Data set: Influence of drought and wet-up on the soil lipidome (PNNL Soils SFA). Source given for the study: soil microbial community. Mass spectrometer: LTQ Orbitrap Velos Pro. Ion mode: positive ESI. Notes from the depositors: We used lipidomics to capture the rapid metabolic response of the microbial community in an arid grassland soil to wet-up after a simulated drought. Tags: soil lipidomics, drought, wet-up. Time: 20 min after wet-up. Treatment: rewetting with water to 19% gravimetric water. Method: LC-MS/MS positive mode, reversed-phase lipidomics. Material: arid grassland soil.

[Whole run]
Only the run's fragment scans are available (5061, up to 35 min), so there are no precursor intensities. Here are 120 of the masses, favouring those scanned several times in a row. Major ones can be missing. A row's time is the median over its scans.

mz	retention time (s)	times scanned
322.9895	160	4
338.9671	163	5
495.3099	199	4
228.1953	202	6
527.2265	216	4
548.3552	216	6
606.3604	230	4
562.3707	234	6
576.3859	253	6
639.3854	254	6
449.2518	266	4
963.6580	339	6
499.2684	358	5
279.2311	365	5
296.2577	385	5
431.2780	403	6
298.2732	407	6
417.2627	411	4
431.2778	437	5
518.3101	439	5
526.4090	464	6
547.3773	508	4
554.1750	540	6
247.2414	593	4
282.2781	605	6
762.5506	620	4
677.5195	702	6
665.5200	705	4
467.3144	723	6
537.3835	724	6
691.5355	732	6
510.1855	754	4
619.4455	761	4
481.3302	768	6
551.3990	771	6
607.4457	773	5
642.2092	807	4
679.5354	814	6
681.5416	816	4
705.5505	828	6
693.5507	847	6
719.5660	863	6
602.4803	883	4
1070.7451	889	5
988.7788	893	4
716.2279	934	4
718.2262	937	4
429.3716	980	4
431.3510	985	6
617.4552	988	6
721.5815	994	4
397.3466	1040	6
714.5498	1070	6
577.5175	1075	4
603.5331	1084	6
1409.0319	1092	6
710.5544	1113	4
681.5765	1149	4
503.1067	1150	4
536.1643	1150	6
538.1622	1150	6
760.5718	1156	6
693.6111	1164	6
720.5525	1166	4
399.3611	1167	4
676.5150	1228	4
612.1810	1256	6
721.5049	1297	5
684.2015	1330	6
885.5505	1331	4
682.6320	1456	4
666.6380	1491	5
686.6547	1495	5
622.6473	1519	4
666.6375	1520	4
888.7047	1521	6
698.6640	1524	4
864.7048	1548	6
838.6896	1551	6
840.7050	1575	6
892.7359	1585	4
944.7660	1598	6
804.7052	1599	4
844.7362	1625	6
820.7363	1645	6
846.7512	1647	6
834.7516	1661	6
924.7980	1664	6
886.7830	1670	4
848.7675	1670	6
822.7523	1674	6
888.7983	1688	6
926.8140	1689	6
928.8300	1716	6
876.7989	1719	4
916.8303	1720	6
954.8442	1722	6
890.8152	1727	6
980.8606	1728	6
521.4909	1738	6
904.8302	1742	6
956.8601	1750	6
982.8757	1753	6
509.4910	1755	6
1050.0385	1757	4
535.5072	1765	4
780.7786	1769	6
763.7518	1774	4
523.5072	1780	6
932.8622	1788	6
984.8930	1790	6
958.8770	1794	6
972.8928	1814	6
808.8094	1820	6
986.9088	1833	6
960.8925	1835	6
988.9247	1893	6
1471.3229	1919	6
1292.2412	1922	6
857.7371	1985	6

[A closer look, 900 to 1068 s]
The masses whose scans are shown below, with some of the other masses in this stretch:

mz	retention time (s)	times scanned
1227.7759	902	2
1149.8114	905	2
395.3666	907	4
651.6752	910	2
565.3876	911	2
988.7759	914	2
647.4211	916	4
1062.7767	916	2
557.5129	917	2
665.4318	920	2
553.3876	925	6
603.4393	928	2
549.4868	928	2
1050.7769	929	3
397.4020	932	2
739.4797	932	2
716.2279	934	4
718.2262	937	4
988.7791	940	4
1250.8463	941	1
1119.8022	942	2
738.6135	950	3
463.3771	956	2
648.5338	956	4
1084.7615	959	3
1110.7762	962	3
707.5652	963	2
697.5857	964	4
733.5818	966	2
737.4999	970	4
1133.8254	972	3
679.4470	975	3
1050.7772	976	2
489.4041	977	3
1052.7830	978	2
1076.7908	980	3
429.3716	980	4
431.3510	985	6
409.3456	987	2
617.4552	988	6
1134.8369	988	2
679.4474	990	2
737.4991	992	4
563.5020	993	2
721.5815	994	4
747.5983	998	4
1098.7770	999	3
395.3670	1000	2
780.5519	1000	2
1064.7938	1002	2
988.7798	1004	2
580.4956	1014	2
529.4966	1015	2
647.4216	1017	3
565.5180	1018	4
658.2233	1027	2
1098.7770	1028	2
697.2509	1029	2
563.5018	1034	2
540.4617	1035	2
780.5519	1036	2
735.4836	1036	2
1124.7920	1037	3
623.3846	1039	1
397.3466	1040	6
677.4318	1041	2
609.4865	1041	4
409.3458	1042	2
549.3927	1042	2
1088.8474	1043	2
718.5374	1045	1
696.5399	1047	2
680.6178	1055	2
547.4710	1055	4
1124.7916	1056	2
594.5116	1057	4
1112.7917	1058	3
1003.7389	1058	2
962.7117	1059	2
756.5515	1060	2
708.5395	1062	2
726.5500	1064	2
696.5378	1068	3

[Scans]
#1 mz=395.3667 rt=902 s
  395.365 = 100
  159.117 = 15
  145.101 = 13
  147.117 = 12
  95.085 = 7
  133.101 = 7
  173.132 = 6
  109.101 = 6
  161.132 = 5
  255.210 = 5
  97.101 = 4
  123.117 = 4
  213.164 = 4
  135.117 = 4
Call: Ion formula probably C29H47+. Class: Steroids and steroid derivatives.
Candidates, with the chance of each:
  Ikshusterol, CCC(CCC(C)C1CCC2C3C(O)C=C4CC(O)CCC4(C)C3CCC12C)C(C)C as [M+H-2H2O]+, p=0.19
  Stigmast-4-ene-3,6-diol, CCC(CCC(C)C1CCC2C3CC(O)C4=CC(O)CCC4(C)C3CCC12C)C(C)C as [M+H-2H2O]+, p=0.04
  CCC(CCC(C)C1CCC2C3C=CC4=CC=CCC4(C)C3CCC12C)C(C)C as [M+H]+, p=0.04
  not listed, p=0.73
Annotated peaks:
  95.085 C7H11+
  97.101 C7H13+
  109.101 C8H13+
  123.117 C9H15+
  133.101 C10H13+
  135.117 C10H15+
  145.101 C11H13+
  147.117 C11H15+
  159.117 C12H15+
  161.132 C12H17+
  173.132 C13H17+
  213.164 C16H21+
  255.210 C19H27+
  395.365 precursor

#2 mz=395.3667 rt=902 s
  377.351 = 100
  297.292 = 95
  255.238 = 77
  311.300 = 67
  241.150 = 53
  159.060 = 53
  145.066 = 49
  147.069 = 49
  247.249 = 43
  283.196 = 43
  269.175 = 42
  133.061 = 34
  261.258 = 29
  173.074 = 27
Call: Ion formula probably C29H47+. This scan alone may not settle the call. Some main peaks are unassigned, so the spectrum may be mixed.

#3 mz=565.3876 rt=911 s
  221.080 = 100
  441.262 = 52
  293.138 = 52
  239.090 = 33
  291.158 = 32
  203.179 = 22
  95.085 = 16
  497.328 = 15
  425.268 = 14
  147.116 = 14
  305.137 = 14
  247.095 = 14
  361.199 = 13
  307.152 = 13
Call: C36H53O5+; most likely C36H52O5 as [M+H]+. No structure assigned.
Candidates for C36H52O5 [M+H]+, with the chance of each:
  CCC(C)C(=O)C12C(=O)C3=C(OC(C)(C)C4OC34)C(CC=C(C)C)(CC(CC=C(C)C)C1(C)CCC=C(C)C)C2=O (in silico), p=0.14
  not listed, p=0.86
Annotated peaks:
  95.085 C7H11+
  147.116 C11H15+
  203.179 C15H23+
  221.080 C12H13O4+
  239.090 C12H15O5+
  247.095 C14H15O4+
  291.158 C17H23O4+
  293.138 C16H21O5+
  305.137 C17H21O5+
  307.152 C17H23O5+
  361.199 C21H29O5+
  425.268 C27H37O4+
  441.262 C27H37O5+

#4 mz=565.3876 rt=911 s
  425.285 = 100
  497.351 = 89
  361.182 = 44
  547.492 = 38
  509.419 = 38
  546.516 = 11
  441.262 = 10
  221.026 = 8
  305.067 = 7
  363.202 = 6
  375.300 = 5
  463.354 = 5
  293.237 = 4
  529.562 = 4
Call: Ion formula probably C36H53O5+. This scan alone may not settle the call. Some main peaks are unassigned, so the spectrum may be mixed.

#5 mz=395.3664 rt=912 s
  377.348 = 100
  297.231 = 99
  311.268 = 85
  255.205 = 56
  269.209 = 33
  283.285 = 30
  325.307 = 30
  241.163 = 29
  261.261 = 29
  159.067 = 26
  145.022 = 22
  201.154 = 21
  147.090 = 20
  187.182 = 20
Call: Ion formula probably C29H47+. This scan alone may not settle the call. Some main peaks are unassigned, so the spectrum may be mixed.

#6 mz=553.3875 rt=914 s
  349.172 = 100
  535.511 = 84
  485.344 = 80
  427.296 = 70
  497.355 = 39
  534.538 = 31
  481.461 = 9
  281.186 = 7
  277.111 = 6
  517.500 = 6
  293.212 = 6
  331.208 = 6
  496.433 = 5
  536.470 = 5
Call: Ion formula probably C35H53O5+. This scan alone may not settle the call. Some main peaks are unassigned, so the spectrum may be mixed.

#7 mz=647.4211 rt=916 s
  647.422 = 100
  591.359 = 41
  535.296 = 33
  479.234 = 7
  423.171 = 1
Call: Precursor loses C4H8 to 591.359. Formula candidates: C30H63O14+ 0.37.

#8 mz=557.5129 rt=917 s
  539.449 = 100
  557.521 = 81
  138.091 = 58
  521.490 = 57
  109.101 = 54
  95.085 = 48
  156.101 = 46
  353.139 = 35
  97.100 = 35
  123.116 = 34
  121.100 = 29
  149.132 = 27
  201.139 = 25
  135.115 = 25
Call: Ion formula probably C34H69O5+. This scan alone may not settle the call.

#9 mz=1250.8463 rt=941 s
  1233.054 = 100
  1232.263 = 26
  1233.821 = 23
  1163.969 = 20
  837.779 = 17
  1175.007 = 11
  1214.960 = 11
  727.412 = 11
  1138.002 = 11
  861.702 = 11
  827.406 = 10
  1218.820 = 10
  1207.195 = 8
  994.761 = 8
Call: Precursor loses NH3 to 1233.821, CH4O to 1218.820.

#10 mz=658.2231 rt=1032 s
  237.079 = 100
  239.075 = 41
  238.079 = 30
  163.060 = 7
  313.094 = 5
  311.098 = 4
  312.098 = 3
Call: Formula candidates: C31H36N3O13+ 0.10.

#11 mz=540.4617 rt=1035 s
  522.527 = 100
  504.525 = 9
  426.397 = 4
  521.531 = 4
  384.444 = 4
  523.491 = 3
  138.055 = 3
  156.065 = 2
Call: Composition C32H62NO5+; not identified further. This scan alone may not settle the call. Some main peaks are unassigned, so the spectrum may be mixed.

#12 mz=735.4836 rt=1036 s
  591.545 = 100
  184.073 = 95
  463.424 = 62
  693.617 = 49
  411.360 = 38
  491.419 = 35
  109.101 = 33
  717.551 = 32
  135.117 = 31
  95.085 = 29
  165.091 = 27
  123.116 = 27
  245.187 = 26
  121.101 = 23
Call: Small ions: 135.117 C10H15+, 123.116 C9H15+, 121.101 C9H13+, 109.101 C8H13+, 95.085 C7H11+.

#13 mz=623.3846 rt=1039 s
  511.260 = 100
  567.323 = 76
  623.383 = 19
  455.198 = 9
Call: Precursor loses C4H8 to 567.323. Formula candidates: C38H56O5P+ 0.27.

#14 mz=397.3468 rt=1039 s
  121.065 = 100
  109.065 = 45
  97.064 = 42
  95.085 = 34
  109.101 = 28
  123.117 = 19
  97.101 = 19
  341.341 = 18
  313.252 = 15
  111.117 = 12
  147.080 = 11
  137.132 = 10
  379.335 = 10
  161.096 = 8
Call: Ion formula probably C28H45O+. This scan alone may not settle the call.
Candidates for C28H44O [M+H]+, with the chance of each:
  CCC(CCC(C)C1CCC2C1CCC1C2CCC2=CC(=O)C=CC21C)C(C)C, p=0.06
  CC(C)C(C)CCC(C)C1CCC2C3CCC4=CC(=O)C=CC4(C)C3CCC12C (in silico), p=0.06
  not listed, p=0.88
Annotated peaks:
  95.085 C7H11+
  97.064 C6H9O+
  97.101 C7H13+
  109.065 C7H9O+
  109.101 C8H13+
  111.117 C8H15+
  121.065 C8H9O+
  123.117 C9H15+
  137.132 C10H17+
  147.080 C10H11O+
  161.096 C11H13O+
  313.252 C22H33O+
  379.335 C28H43+

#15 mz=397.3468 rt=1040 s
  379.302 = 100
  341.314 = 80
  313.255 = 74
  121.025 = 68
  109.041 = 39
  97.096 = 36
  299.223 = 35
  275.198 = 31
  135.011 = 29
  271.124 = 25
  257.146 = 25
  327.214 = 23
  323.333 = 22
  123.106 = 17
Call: Ion formula probably C28H45O+. This scan alone may not settle the call. Some main peaks are unassigned, so the spectrum may be mixed.

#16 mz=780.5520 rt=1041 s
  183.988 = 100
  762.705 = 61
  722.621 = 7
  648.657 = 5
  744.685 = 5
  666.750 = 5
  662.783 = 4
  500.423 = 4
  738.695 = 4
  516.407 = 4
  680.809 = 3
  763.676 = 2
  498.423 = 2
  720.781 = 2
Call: Composition C44H79NO8P+; not identified further. This scan alone may not settle the call.

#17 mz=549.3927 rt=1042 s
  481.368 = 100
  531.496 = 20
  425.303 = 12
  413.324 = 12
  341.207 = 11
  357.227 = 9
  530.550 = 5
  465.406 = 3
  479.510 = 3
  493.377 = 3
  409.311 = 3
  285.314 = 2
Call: Ion formula probably C36H53O4+. Class: Prenol lipids. This scan alone may not settle the call.
Annotated peaks:
  425.303 C28H41O3+
  481.368 C32H49O3+

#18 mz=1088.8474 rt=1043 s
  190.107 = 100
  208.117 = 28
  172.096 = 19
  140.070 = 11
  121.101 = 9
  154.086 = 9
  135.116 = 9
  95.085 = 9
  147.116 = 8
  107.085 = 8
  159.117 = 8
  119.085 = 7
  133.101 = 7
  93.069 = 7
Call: Small ions: 172.096 C8H14NO3+, 159.117 C12H15+, 154.086 C8H12NO2+, 147.116 C11H15+, 140.070 C7H10NO2+, 135.116 C10H15+, 133.101 C10H13+, 121.101 C9H13+, 119.085 C9H11+, 107.085 C8H11+, 95.085 C7H11+, 93.069 C7H9+.

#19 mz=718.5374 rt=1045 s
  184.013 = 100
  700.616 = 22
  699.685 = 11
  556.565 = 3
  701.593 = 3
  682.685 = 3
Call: Ion formula probably C39H77NO8P+. This scan alone may not settle the call.

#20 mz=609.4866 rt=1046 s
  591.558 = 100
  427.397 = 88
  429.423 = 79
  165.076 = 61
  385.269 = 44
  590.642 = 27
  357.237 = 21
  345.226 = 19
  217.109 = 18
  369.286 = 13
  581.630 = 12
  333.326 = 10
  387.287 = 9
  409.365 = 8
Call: Ion formula probably C40H65O4+. This scan alone may not settle the call. Some main peaks are unassigned, so the spectrum may be mixed.

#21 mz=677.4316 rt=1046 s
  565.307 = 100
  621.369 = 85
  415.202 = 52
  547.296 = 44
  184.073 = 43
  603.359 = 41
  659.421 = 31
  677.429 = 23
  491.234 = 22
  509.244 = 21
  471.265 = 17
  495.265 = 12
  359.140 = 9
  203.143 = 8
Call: Precursor loses H2O to 659.421, C4H8 to 621.369. Formula candidates: C42H62O5P+ 0.47; C32H61N4O11+ 0.22.

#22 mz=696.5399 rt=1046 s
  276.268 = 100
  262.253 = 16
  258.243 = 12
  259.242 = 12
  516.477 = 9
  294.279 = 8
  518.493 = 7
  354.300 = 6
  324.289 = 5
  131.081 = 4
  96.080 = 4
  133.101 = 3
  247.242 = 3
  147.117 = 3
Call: Tentatively the lipid HexCer 34:3;O2 (C40H73NO8, [M+H]+).
Annotated peaks:
  258.243 C15H32NO2+
  259.242 C19H31+
  262.253 C18H32N+
  276.268 C19H34N+
  294.279 C19H36NO+
  324.289 C20H38NO2+
  354.300 C21H40NO3+
  516.477 C34H62NO2+
  518.493 C34H64NO2+

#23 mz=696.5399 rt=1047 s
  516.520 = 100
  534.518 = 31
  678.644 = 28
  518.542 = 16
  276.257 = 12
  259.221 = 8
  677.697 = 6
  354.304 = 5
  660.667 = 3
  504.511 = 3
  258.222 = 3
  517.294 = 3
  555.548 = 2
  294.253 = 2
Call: Reads as inorganic or metal-containing ion.

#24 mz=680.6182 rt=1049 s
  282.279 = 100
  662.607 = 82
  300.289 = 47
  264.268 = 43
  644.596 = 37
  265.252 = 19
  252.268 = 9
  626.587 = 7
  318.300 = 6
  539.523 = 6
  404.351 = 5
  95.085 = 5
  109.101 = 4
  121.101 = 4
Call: Likely the lipid Cer 42:2;O4 (C42H81NO5, [M+H]+).
Annotated peaks:
  95.085 C7H11+
  109.101 C8H13+
  252.268 C17H34N+
  264.268 C18H34N+
  265.252 C18H33O+
  282.279 C18H36NO+
  300.289 C18H38NO2+
  318.300 C18H40NO3+
  626.587 C42H76NO2+
  644.596 C42H78NO3+
  662.607 C42H80NO4+

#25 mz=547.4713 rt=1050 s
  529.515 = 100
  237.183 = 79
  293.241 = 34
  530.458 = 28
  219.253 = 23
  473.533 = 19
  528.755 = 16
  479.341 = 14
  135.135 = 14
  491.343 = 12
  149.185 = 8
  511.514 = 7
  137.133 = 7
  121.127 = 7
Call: Composition C35H63O4+; not identified further. This scan alone may not settle the call. Some main peaks are unassigned, so the spectrum may be mixed.

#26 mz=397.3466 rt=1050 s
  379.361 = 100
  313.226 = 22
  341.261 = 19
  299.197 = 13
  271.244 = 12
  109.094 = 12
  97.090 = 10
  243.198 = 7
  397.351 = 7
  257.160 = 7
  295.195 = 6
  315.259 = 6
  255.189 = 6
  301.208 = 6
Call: Ion formula probably C28H45O+. This scan alone may not settle the call. Some main peaks are unassigned, so the spectrum may be mixed.

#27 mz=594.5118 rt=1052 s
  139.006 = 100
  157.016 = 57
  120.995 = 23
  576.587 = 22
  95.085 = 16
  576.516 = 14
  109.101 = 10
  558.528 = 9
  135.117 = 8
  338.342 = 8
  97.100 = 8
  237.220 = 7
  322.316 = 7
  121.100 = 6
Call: Reads as inorganic or metal-containing ion. This scan alone may not settle the call.

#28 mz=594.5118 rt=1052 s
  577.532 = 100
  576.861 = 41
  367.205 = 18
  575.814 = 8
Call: Reads as inorganic or metal-containing ion. This scan alone may not settle the call.

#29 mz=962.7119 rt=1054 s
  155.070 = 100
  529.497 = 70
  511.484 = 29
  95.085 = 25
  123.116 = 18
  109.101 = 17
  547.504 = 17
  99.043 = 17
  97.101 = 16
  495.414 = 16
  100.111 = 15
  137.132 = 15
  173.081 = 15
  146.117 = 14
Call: Small ions: 155.070 C8H11O3+, 146.117 C7H16NO2+, 137.132 C10H17+, 123.116 C9H15+, 109.101 C8H13+, 100.111 C6H14N+, 97.101 C7H13+, 95.085 C7H11+.

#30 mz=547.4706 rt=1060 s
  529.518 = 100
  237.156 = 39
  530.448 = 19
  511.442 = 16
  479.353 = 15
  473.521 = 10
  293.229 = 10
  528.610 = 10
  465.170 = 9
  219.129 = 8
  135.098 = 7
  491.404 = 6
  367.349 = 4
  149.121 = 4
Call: Composition C35H63O4+; not identified further. This scan alone may not settle the call. Some main peaks are unassigned, so the spectrum may be mixed.

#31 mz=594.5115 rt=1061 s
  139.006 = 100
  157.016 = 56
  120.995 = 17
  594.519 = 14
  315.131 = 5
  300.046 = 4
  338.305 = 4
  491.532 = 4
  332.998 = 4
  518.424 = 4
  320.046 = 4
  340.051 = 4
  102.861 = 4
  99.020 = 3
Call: Reads as inorganic or metal-containing ion. This scan alone may not settle the call.

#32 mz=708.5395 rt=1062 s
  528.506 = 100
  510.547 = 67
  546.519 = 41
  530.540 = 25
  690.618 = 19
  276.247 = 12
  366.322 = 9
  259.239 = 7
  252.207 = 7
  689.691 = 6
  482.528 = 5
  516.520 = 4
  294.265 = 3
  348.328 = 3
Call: Composition C41H74NO8+; not identified further. This scan alone may not settle the call.

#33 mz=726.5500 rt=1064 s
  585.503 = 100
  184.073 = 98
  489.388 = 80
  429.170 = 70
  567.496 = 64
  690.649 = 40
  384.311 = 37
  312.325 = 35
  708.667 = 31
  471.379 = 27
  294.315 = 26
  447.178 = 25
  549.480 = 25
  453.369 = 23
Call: No confident match or formula.

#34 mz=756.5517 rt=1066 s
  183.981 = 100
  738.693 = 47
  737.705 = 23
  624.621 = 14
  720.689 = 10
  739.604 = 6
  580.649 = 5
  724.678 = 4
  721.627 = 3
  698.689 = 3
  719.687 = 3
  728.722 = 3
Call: Ion formula probably C42H79NO8P+. This scan alone may not settle the call.

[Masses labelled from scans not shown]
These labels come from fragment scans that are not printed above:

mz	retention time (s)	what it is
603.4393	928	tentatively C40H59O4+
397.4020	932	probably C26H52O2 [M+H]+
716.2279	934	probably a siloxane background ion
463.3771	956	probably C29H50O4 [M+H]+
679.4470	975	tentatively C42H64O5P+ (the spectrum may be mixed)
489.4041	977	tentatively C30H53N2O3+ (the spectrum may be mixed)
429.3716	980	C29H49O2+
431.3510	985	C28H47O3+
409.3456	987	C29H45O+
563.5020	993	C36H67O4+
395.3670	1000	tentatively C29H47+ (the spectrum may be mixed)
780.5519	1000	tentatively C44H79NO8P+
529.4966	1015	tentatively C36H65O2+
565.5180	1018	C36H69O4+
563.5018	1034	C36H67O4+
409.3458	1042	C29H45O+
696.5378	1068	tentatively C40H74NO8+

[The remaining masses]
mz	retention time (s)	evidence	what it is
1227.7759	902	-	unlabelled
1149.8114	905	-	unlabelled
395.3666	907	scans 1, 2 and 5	tentatively C29H47+
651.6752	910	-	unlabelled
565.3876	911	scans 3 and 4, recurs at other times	probably C36H52O5 [M+H]+ (perhaps background, or a peak's tail)
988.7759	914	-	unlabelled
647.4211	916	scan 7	unlabelled
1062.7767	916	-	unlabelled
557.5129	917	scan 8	tentatively C34H69O5+
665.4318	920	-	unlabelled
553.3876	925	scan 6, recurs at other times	tentatively C35H53O5+ (the spectrum may be mixed) (perhaps background, or a peak's tail)
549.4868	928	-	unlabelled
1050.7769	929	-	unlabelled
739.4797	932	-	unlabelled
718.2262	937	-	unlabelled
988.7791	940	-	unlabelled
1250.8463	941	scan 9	unlabelled
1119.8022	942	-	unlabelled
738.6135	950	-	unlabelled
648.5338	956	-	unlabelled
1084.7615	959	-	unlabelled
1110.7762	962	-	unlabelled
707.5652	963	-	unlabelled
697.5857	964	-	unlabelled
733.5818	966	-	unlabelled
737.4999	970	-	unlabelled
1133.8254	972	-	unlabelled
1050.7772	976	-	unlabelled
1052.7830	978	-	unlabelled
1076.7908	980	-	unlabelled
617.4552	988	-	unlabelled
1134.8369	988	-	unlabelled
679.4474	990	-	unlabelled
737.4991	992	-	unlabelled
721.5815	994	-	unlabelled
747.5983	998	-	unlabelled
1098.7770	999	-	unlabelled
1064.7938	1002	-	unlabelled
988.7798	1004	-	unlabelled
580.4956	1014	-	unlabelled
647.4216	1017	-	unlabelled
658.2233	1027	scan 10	unlabelled
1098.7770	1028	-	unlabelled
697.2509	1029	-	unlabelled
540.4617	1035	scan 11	probably C32H62NO5+ (the spectrum may be mixed)
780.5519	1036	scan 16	probably C44H79NO8P+
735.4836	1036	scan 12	unlabelled
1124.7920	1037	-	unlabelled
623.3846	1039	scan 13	unlabelled
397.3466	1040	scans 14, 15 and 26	tentatively C28H45O+
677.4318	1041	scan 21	unlabelled
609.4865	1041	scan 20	tentatively C40H65O4+ (the spectrum may be mixed)
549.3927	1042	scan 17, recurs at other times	tentatively C36H53O4+ (perhaps background, or a peak's tail)
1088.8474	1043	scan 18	unlabelled
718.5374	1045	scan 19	tentatively C39H77NO8P+
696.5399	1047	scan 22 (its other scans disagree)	tentatively HexCer 34:3;O2, C40H73NO8 [M+H]+
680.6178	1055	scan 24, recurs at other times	likely Cer 42:2;O4, C42H81NO5 [M+H]+ (perhaps background, or a peak's tail)
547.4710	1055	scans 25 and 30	probably C35H63O4+ (the spectrum may be mixed)
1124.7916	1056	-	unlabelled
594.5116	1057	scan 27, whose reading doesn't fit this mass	unlabelled
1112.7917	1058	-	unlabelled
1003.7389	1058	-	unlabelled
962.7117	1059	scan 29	unlabelled
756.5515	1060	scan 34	tentatively C42H79NO8P+
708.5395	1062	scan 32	probably C41H74NO8+
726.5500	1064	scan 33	unlabelled